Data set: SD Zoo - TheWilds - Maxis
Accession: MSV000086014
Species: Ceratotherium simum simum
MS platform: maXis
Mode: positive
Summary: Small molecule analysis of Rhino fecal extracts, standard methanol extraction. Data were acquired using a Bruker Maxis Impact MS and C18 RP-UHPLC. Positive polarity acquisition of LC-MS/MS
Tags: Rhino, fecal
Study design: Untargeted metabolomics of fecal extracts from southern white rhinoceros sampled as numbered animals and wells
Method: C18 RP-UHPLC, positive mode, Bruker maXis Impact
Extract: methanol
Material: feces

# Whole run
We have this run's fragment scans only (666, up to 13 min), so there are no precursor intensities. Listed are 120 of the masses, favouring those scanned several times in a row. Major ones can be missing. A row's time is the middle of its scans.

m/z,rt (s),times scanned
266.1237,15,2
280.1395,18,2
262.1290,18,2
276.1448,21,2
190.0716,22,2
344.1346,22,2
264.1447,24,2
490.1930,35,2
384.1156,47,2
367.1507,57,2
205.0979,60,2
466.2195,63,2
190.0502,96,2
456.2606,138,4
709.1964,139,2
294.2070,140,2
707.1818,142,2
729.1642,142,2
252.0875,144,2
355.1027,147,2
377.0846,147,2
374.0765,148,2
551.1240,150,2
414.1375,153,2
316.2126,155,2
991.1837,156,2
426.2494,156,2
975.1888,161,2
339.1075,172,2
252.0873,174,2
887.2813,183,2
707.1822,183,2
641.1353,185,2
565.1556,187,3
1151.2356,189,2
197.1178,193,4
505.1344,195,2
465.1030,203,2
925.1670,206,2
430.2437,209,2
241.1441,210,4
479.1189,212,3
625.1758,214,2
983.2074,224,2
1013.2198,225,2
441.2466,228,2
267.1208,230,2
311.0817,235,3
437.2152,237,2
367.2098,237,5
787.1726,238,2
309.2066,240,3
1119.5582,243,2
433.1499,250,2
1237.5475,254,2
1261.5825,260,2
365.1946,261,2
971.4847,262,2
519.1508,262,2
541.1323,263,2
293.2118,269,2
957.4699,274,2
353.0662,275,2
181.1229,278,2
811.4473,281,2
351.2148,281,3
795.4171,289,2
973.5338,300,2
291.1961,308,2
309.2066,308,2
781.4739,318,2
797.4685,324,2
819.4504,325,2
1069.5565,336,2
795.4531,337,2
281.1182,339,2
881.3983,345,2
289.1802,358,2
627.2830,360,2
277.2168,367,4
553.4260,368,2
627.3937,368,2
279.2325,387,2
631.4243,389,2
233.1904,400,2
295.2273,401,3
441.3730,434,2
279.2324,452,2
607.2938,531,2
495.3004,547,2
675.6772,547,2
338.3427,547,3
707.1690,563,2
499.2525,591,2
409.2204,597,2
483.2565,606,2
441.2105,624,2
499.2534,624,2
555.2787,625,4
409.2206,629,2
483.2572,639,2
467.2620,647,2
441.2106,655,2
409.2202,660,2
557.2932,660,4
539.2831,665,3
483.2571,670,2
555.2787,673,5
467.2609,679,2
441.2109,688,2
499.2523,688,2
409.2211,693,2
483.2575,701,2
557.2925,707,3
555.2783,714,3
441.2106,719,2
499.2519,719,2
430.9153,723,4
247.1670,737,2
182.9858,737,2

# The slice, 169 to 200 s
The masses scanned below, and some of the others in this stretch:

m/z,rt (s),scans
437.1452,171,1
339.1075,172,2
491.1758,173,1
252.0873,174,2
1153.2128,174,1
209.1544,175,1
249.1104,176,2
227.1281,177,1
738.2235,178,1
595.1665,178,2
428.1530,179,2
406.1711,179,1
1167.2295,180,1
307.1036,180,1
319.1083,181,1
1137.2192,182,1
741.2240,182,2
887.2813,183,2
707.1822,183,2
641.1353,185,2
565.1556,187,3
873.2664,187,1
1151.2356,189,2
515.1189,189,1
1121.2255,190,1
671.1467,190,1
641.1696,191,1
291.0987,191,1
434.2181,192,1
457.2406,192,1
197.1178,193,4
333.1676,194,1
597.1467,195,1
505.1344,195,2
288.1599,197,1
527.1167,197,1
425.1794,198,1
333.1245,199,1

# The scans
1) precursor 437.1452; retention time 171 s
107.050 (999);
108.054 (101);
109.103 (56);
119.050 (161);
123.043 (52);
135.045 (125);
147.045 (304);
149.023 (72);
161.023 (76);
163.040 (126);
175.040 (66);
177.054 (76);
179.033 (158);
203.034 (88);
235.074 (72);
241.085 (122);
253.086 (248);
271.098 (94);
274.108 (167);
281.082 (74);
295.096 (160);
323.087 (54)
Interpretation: Ion C21H25O10+, likely [M+H]+ of C21H24O10; structure open. This scan alone may not settle the call. Confidence 0.73.
Peaks: 107.050 C7H7O+; 119.050 C8H7O+; 135.045 C8H7O2+; 147.045 C9H7O2+; 163.040 C9H7O3+; 175.040 C10H7O3+; 271.098 C16H15O4+

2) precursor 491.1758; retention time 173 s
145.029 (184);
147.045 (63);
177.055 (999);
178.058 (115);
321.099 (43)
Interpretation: Ion C21H31O13+, likely [M+H]+ of C21H30O13; structure open. Confidence 0.98.
Possible structures for C21H30O13 [M+H]+ (probability): COc1cc(C=CC(=O)OCC2OC(OCC(O)C(O)C(O)CO)C(O)C(O)C2O)ccc1O (in silico) (0.20); not listed (0.80)
Peaks: 145.029 C9H5O2+; 147.045 C9H7O2+; 177.055 C10H9O3+

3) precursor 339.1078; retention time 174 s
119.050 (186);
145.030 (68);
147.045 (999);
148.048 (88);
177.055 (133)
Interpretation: Composition C16H19O8+; not identified further. Confidence 1.00.
Peaks: 119.050 C8H7O+; 145.030 C9H5O2+; 147.045 C9H7O2+; 177.055 C10H9O3+

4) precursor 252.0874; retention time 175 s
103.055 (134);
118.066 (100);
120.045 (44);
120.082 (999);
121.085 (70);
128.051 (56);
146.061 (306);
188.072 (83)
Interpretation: [M+H]+ of C12H13NO5; best candidate, uncertain: n-carboxyacetyl-d-phenylalanine, O=C(O)CC(=O)NC(Cc1ccccc1)C(=O)O. Confidence 0.52.
Possible structures for C12H13NO5 [M+H]+ (probability): n-carboxyacetyl-d-phenylalanine, O=C(O)CC(=O)NC(Cc1ccccc1)C(=O)O (0.52); not listed (0.48)
Peaks: 103.055 C8H7+; 118.066 C8H8N+; 120.045 C7H6NO+; 120.082 C8H10N+; 128.051 C9H6N+; 146.061 C9H8NO+; 188.072 C11H10NO2+

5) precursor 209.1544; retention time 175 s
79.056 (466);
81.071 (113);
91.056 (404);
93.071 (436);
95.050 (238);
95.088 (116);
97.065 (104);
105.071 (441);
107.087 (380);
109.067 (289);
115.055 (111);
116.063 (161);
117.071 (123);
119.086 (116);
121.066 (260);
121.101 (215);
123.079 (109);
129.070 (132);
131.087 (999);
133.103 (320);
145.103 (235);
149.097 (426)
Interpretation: Ion C13H21O2+, likely [M+H]+ of C13H20O2; structure open. Confidence 0.84.
Peaks: 79.056 C6H7+; 81.071 C6H9+; 91.056 C7H7+; 93.071 C7H9+; 95.050 C6H7O+; 97.065 C6H9O+; 105.071 C8H9+; 107.087 C8H11+; 119.086 C9H11+; 121.066 C8H9O+; 129.070 C10H9+; 131.087 C10H11+; 133.103 C10H13+; 145.103 C11H13+; 149.097 C10H13O+

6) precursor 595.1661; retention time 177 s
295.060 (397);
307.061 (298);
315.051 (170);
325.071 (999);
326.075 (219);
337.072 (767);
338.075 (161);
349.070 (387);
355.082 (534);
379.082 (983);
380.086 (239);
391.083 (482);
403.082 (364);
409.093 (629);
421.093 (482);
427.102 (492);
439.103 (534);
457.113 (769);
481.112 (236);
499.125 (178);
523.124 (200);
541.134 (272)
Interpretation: [M+H]+ of Vicenin 2 (C27H30O15); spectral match. O=c1cc(-c2ccc(O)cc2)oc2c(C3OC(CO)C(O)C(O)C3O)c(O)c(C3OC(CO)C(O)C(O)C3O)c(O)c12 Alternative with the same formula: 5,7-dihydroxy-3-(4-hydroxyphenyl)-6,8-bis[3,4,5-trihydroxy-6-(hydroxymethyl)oxan-2-yl]chromen-4-one (O=c1c(-c2ccc(O)cc2)coc2c(C3OC(CO)C(O)C(O)C3O)c(O)c(C3OC(CO)C(O)C(O)C3O)c(O)c12).
Peaks: 307.061 C18H11O5+; 325.071 C18H13O6+; 337.072 C19H13O6+; 355.082 C19H15O7+; 523.124 C27H23O11+

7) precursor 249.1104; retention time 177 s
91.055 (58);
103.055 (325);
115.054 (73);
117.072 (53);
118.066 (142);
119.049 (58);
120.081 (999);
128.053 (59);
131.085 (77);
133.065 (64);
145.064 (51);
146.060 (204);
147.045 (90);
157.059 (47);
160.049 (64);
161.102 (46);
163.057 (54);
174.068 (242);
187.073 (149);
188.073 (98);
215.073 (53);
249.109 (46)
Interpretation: By mass alone: 120.081 C8H10N+, 118.066 C8H8N+, 91.055 C7H7+. Possible markers: 120.081 (phenylalanine immonium). Formula: undetermined. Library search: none.

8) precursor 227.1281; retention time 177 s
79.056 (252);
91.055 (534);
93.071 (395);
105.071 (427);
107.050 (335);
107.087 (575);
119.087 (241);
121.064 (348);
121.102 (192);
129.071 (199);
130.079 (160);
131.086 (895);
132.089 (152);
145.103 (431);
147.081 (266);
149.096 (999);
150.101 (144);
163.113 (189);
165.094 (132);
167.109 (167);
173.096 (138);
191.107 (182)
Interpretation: C12H18O4, seen as [M+H]+. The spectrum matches 12-hydroxyjasmonic acid, O=C(O)CC1CCC(=O)C1CC=CCCO (MSI level 2).
Peaks: 91.055 C7H7+; 93.071 C7H9+; 105.071 C8H9+; 107.050 C7H7O+; 121.102 C9H13+; 129.071 C10H9+; 130.079 C10H10+•; 131.086 C10H11+; 145.103 C11H13+; 147.081 C10H11O+; 149.096 C10H13O+; 163.113 C11H15O+; 167.109 C10H15O2+ (*C1CCC(=O)C1CC=CCCO); 191.107 C12H15O2+

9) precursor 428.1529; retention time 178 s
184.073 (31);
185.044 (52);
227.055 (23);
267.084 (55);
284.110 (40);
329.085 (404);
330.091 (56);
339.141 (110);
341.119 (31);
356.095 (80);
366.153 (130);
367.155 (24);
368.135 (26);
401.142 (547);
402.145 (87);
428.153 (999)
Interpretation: Composition C17H27NNaO10+; not identified further. Another ion of the same compound would help confirm this.

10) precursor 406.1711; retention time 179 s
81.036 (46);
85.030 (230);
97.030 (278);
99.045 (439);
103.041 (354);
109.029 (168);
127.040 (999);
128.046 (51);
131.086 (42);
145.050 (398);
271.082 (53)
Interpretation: Ion C17H28NO10+, likely [M+NH4]+ of C17H24O10; structure open. Confidence 0.95.
Peaks: 97.030 C5H5O2+; 99.045 C5H7O2+; 103.041 C4H7O3+; 109.029 C6H5O2+; 127.040 C6H7O3+; 131.086 C10H11+; 145.050 C6H9O4+; 271.082 C12H15O7+

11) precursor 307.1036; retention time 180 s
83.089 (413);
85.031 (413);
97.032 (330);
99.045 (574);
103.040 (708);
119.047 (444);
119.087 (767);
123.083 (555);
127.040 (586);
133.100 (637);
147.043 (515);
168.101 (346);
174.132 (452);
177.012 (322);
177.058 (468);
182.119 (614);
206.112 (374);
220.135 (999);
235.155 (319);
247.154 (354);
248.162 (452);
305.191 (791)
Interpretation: Tentative composition C12H19O9+. Some main peaks are unassigned, so the spectrum may be mixed.

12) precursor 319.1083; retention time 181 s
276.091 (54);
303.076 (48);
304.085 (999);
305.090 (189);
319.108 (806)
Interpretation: Tentative composition C19H15N2O3+. Confidence 0.73.
Peaks: 304.085 C18H12N2O3+•; 319.108 C19H15N2O3+ precursor

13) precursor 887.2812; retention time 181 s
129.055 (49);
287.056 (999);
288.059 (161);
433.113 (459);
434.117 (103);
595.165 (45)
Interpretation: Tentatively Astrasikokioside I, CC1OC(OCC2OC(Oc3c(-c4ccc(O)cc4)oc4cc(OC5OC(C)C(O)C(O)C5O)cc(O)c4c3=O)C(OC3OC(C)C(O)C(O)C3O)C(O)C2O)C(O)C(O)C1O or a related isomer (C39H50O23, [M+H]+). Confidence 0.53. Class: Flavonoids.
Possible structures for C39H50O23 [M+H]+ (probability): Astrasikokioside I, CC1OC(OCC2OC(Oc3c(-c4ccc(O)cc4)oc4cc(OC5OC(C)C(O)C(O)C5O)cc(O)c4c3=O)C(OC3OC(C)C(O)C(O)C3O)C(O)C2O)C(O)C(O)C1O (0.18); Kaempferol 3-isorhamninoside-7-rhamnoside, CC1OC(Oc2cc(O)c3c(=O)c(OC4OC(COC5OC(C)C(OC6OC(C)C(O)C(O)C6O)C(O)C5O)C(O)C(O)C4O)c(-c4ccc(O)cc4)oc3c2)C(O)C(O)C1O (0.07); CC1OC(Oc2cc(O)c3c(=O)c(OC4OC(COC5OC(C)C(O)C(O)C5OC5OC(C)C(O)C(O)C5O)C(O)C(O)C4O)c(-c4ccc(O)cc4)oc3c2)C(O)C(O)C1O (0.05); not listed (0.70)
Peaks: 129.055 C6H9O3+; 287.056 C15H11O6+; 433.113 C21H21O10+

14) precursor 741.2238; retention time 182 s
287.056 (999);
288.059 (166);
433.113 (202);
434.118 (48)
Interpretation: Ion C33H41O19+, likely [M+H]+ of C33H40O19; structure open. Confidence 1.00. Class: Flavonoids.
Possible structures for C33H40O19 [M+H]+ (probability): CC1OC(Oc2cc(O)c3c(=O)c(OC4OC(C)C(O)C(O)C4OC4OC(CO)C(O)C(O)C4O)c(-c4ccc(O)cc4)oc3c2)C(O)C(O)C1O (0.13); CC1OC(Oc2cc(O)c3c(=O)c(OC4OC(C)C(OC5OC(CO)C(O)C(O)C5O)C(O)C4O)c(-c4ccc(O)cc4)oc3c2)C(O)C(O)C1O (0.13); Kaempferol-3-Glucoside-2''-Rhamnoside-7-Rhamnoside, CC1OC(Oc2cc(O)c3c(=O)c(OC4OC(CO)C(O)C(O)C4OC4OC(C)C(O)C(O)C4O)c(-c4ccc(O)cc4)oc3c2)C(O)C(O)C1O (0.08); CC1OC(Oc2c(-c3ccc(O)cc3)oc3cc(OC4OC(CO)C(O)C(O)C4OC4OC(C)C(O)C(O)C4O)cc(O)c3c2=O)C(O)C(O)C1O (0.08); not listed (0.58)
Peaks: 287.056 C15H11O6+

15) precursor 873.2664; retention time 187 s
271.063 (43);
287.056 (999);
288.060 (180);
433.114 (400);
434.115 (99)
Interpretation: Composition C38H49O23+; not identified further. Confidence 1.00. Class: Flavonoids.
Peaks: 271.063 C15H11O5+; 287.056 C15H11O6+; 433.114 C21H21O10+

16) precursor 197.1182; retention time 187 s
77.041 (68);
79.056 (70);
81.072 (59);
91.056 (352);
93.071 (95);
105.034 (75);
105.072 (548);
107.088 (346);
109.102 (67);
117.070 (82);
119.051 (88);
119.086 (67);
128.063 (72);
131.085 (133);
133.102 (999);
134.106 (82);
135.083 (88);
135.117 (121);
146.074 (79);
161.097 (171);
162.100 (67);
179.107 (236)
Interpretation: Level 2: Loliolide | C11H16O3 | [M+H]+ | CC1(C)CC(O)CC2(C)OC(=O)C=C12. Compound class: Benzofurans.
Peaks: 91.056 C7H7+; 109.102 C8H13+; 117.070 C9H9+; 119.086 C9H11+; 133.102 C10H13+; 135.117 C10H15+; 161.097 C11H13O+; 179.107 C11H15O2+

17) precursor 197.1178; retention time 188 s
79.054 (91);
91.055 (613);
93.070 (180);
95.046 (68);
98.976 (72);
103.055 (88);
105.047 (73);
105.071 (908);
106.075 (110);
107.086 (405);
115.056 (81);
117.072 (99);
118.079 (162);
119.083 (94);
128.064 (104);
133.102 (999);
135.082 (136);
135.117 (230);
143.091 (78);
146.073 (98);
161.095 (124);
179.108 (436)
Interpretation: [M+H]+, C11H16O3, CC1(C)CC(O)CC2(C)OC(=O)C=C12, Loliolide [level 2] A positional isomer or stereoisomer could give the same spectrum.
Peaks: 91.055 C7H7+; 93.070 C7H9+; 103.055 C8H7+; 105.071 C8H9+; 107.086 C8H11+; 117.072 C9H9+; 118.079 C9H10+•; 133.102 C10H13+; 135.082 C9H11O+; 135.117 C10H15+; 179.108 C11H15O2+

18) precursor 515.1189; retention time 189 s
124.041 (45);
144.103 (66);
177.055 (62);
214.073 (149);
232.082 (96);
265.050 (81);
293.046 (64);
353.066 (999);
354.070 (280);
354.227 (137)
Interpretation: Precursor loses C6H10O5 to 353.066. By mass alone: 144.103 C7H14NO2+. Candidate ion formulas, none certain: C19H24N4O11P+ 0.36. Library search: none.

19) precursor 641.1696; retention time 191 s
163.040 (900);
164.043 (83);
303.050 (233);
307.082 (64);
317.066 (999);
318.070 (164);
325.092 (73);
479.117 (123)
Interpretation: [M+H]+ of C28H32O17; probably Isorhamnetin-3,7-di-O-glucoside, COc1cc(-c2oc3cc(OC4OC(CO)C(O)C(O)C4O)cc(O)c3c(=O)c2OC2OC(CO)C(O)C(O)C2O)ccc1O or a near isomer. Confidence 0.83.
Peaks: 163.040 C9H7O3+; 307.082 C15H15O7+; 317.066 C16H13O7+; 325.092 C15H17O8+

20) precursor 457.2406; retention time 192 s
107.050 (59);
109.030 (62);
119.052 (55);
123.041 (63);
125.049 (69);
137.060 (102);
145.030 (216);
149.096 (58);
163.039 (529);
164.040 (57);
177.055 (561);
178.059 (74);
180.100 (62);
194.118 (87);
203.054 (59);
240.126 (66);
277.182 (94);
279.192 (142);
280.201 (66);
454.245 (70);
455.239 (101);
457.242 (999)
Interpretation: By mass alone: 109.030 C6H5O2+, 107.050 C7H7O+. Formula: undetermined. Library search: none.

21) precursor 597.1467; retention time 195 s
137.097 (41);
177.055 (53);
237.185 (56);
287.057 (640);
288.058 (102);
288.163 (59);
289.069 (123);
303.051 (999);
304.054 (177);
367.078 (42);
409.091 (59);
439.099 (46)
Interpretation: Composition C26H29O16+; not identified further. Confidence 0.99. Class: Flavonoids.
Peaks: 137.097 C9H13O+; 287.057 C15H11O6+; 303.051 C15H11O7+

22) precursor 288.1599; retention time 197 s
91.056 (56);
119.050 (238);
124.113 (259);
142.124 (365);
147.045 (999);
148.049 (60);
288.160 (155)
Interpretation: [M+H]+ of Thesinine (C17H21NO3); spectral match. O=C(C=Cc1ccc(O)cc1)OCC1CCN2CCCC12.
Peaks: 119.050 C8H7O+ (*C=Cc1ccc(O)cc1); 124.113 C8H14N+ (*CC1CCN2CCCC12); 142.124 C8H16NO+ (*OCC1CCN2CCCC12); 147.045 C9H7O2+ coumaroyl acylium; 288.160 C17H22NO3+ precursor

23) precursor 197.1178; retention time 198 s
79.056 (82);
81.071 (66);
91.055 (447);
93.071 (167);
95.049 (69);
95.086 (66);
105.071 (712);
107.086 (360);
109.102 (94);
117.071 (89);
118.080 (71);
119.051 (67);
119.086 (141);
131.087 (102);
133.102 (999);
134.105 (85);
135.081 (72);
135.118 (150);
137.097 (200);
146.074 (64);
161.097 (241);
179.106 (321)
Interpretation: C11H16O3, seen as [M+H]+. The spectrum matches Loliolide, OC1CC(C)(C)C2=CC(=O)OC2(C)C1 (MSI level 2). Compound class: Benzofurans.
Peaks: 79.056 C6H7+; 81.071 C6H9+; 91.055 C7H7+; 93.071 C7H9+; 95.049 C6H7O+; 95.086 C7H11+; 105.071 C8H9+; 107.086 C8H11+; 109.102 C8H13+; 117.071 C9H9+; 119.086 C9H11+; 131.087 C10H11+; 133.102 C10H13+; 135.081 C9H11O+; 135.118 C10H15+; 137.097 C9H13O+; 161.097 C11H13O+

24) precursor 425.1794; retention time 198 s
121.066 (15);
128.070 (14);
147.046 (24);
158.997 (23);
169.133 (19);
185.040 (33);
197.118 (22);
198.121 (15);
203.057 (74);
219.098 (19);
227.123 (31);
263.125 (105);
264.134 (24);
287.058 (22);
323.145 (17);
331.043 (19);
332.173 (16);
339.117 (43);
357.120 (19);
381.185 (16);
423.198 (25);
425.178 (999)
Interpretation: By mass alone: 121.066 C8H9O+. Formula: undetermined. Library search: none.

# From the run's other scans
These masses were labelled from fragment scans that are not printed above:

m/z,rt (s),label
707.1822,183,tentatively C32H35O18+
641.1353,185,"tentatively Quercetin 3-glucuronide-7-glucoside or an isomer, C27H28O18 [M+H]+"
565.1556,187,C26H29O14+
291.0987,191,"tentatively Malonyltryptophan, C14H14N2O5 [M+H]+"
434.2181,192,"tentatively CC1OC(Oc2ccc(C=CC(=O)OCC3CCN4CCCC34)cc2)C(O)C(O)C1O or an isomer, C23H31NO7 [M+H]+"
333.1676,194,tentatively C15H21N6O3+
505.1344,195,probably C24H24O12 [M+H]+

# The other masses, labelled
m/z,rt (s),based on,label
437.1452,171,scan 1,probably C21H24O10 [M+H]+
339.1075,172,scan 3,C16H19O8+
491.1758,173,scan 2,probably C21H30O13 [M+H]+
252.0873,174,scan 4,"tentatively n-carboxyacetyl-d-phenylalanine, C12H13NO5 [M+H]+"
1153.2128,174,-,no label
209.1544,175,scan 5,probably C13H20O2 [M+H]+
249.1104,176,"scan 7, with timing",probably [M+Na]+ of the molecule that gives 227.1281 (putatively 12-hydroxyjasmonic acid)
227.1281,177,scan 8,"putatively 12-hydroxyjasmonic acid, C12H18O4 [M+H]+"
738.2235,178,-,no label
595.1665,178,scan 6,"putatively Vicenin 2 or an isomer, C27H30O15 [M+H]+"
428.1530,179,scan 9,probably C17H27NNaO10+
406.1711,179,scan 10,probably C17H24O10 [M+NH4]+
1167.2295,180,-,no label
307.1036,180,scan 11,tentatively C12H19O9+ (the spectrum may be mixed)
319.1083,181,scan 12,tentatively C19H15N2O3+
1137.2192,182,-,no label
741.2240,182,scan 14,probably C33H40O19 [M+H]+
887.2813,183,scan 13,"tentatively Astrasikokioside I or an isomer, C39H50O23 [M+H]+"
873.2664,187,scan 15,C38H49O23+
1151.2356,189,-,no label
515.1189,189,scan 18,no label
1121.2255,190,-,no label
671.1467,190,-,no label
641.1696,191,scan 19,"likely Isorhamnetin-3,7-di-O-glucoside or an isomer, C28H32O17 [M+H]+"
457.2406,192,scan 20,no label
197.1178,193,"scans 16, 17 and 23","putatively Loliolide, C11H16O3 [M+H]+"
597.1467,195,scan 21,C26H29O16+
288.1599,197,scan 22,"putatively Thesinine, C17H21NO3 [M+H]+"
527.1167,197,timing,probably [M+Na]+ of the molecule that gives 505.1344 (C24H24O12)
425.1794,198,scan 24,no label
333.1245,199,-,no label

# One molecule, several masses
- At 177 s, 2 masses probably come from one molecule, putatively 12-hydroxyjasmonic acid (C12H18O4): 227.1281 [M+H]+ and 249.1104 [M+Na]+.
- At 195 s, 2 masses probably come from one molecule, C24H24O12: 505.1344 [M+H]+ and 527.1167 [M+Na]+.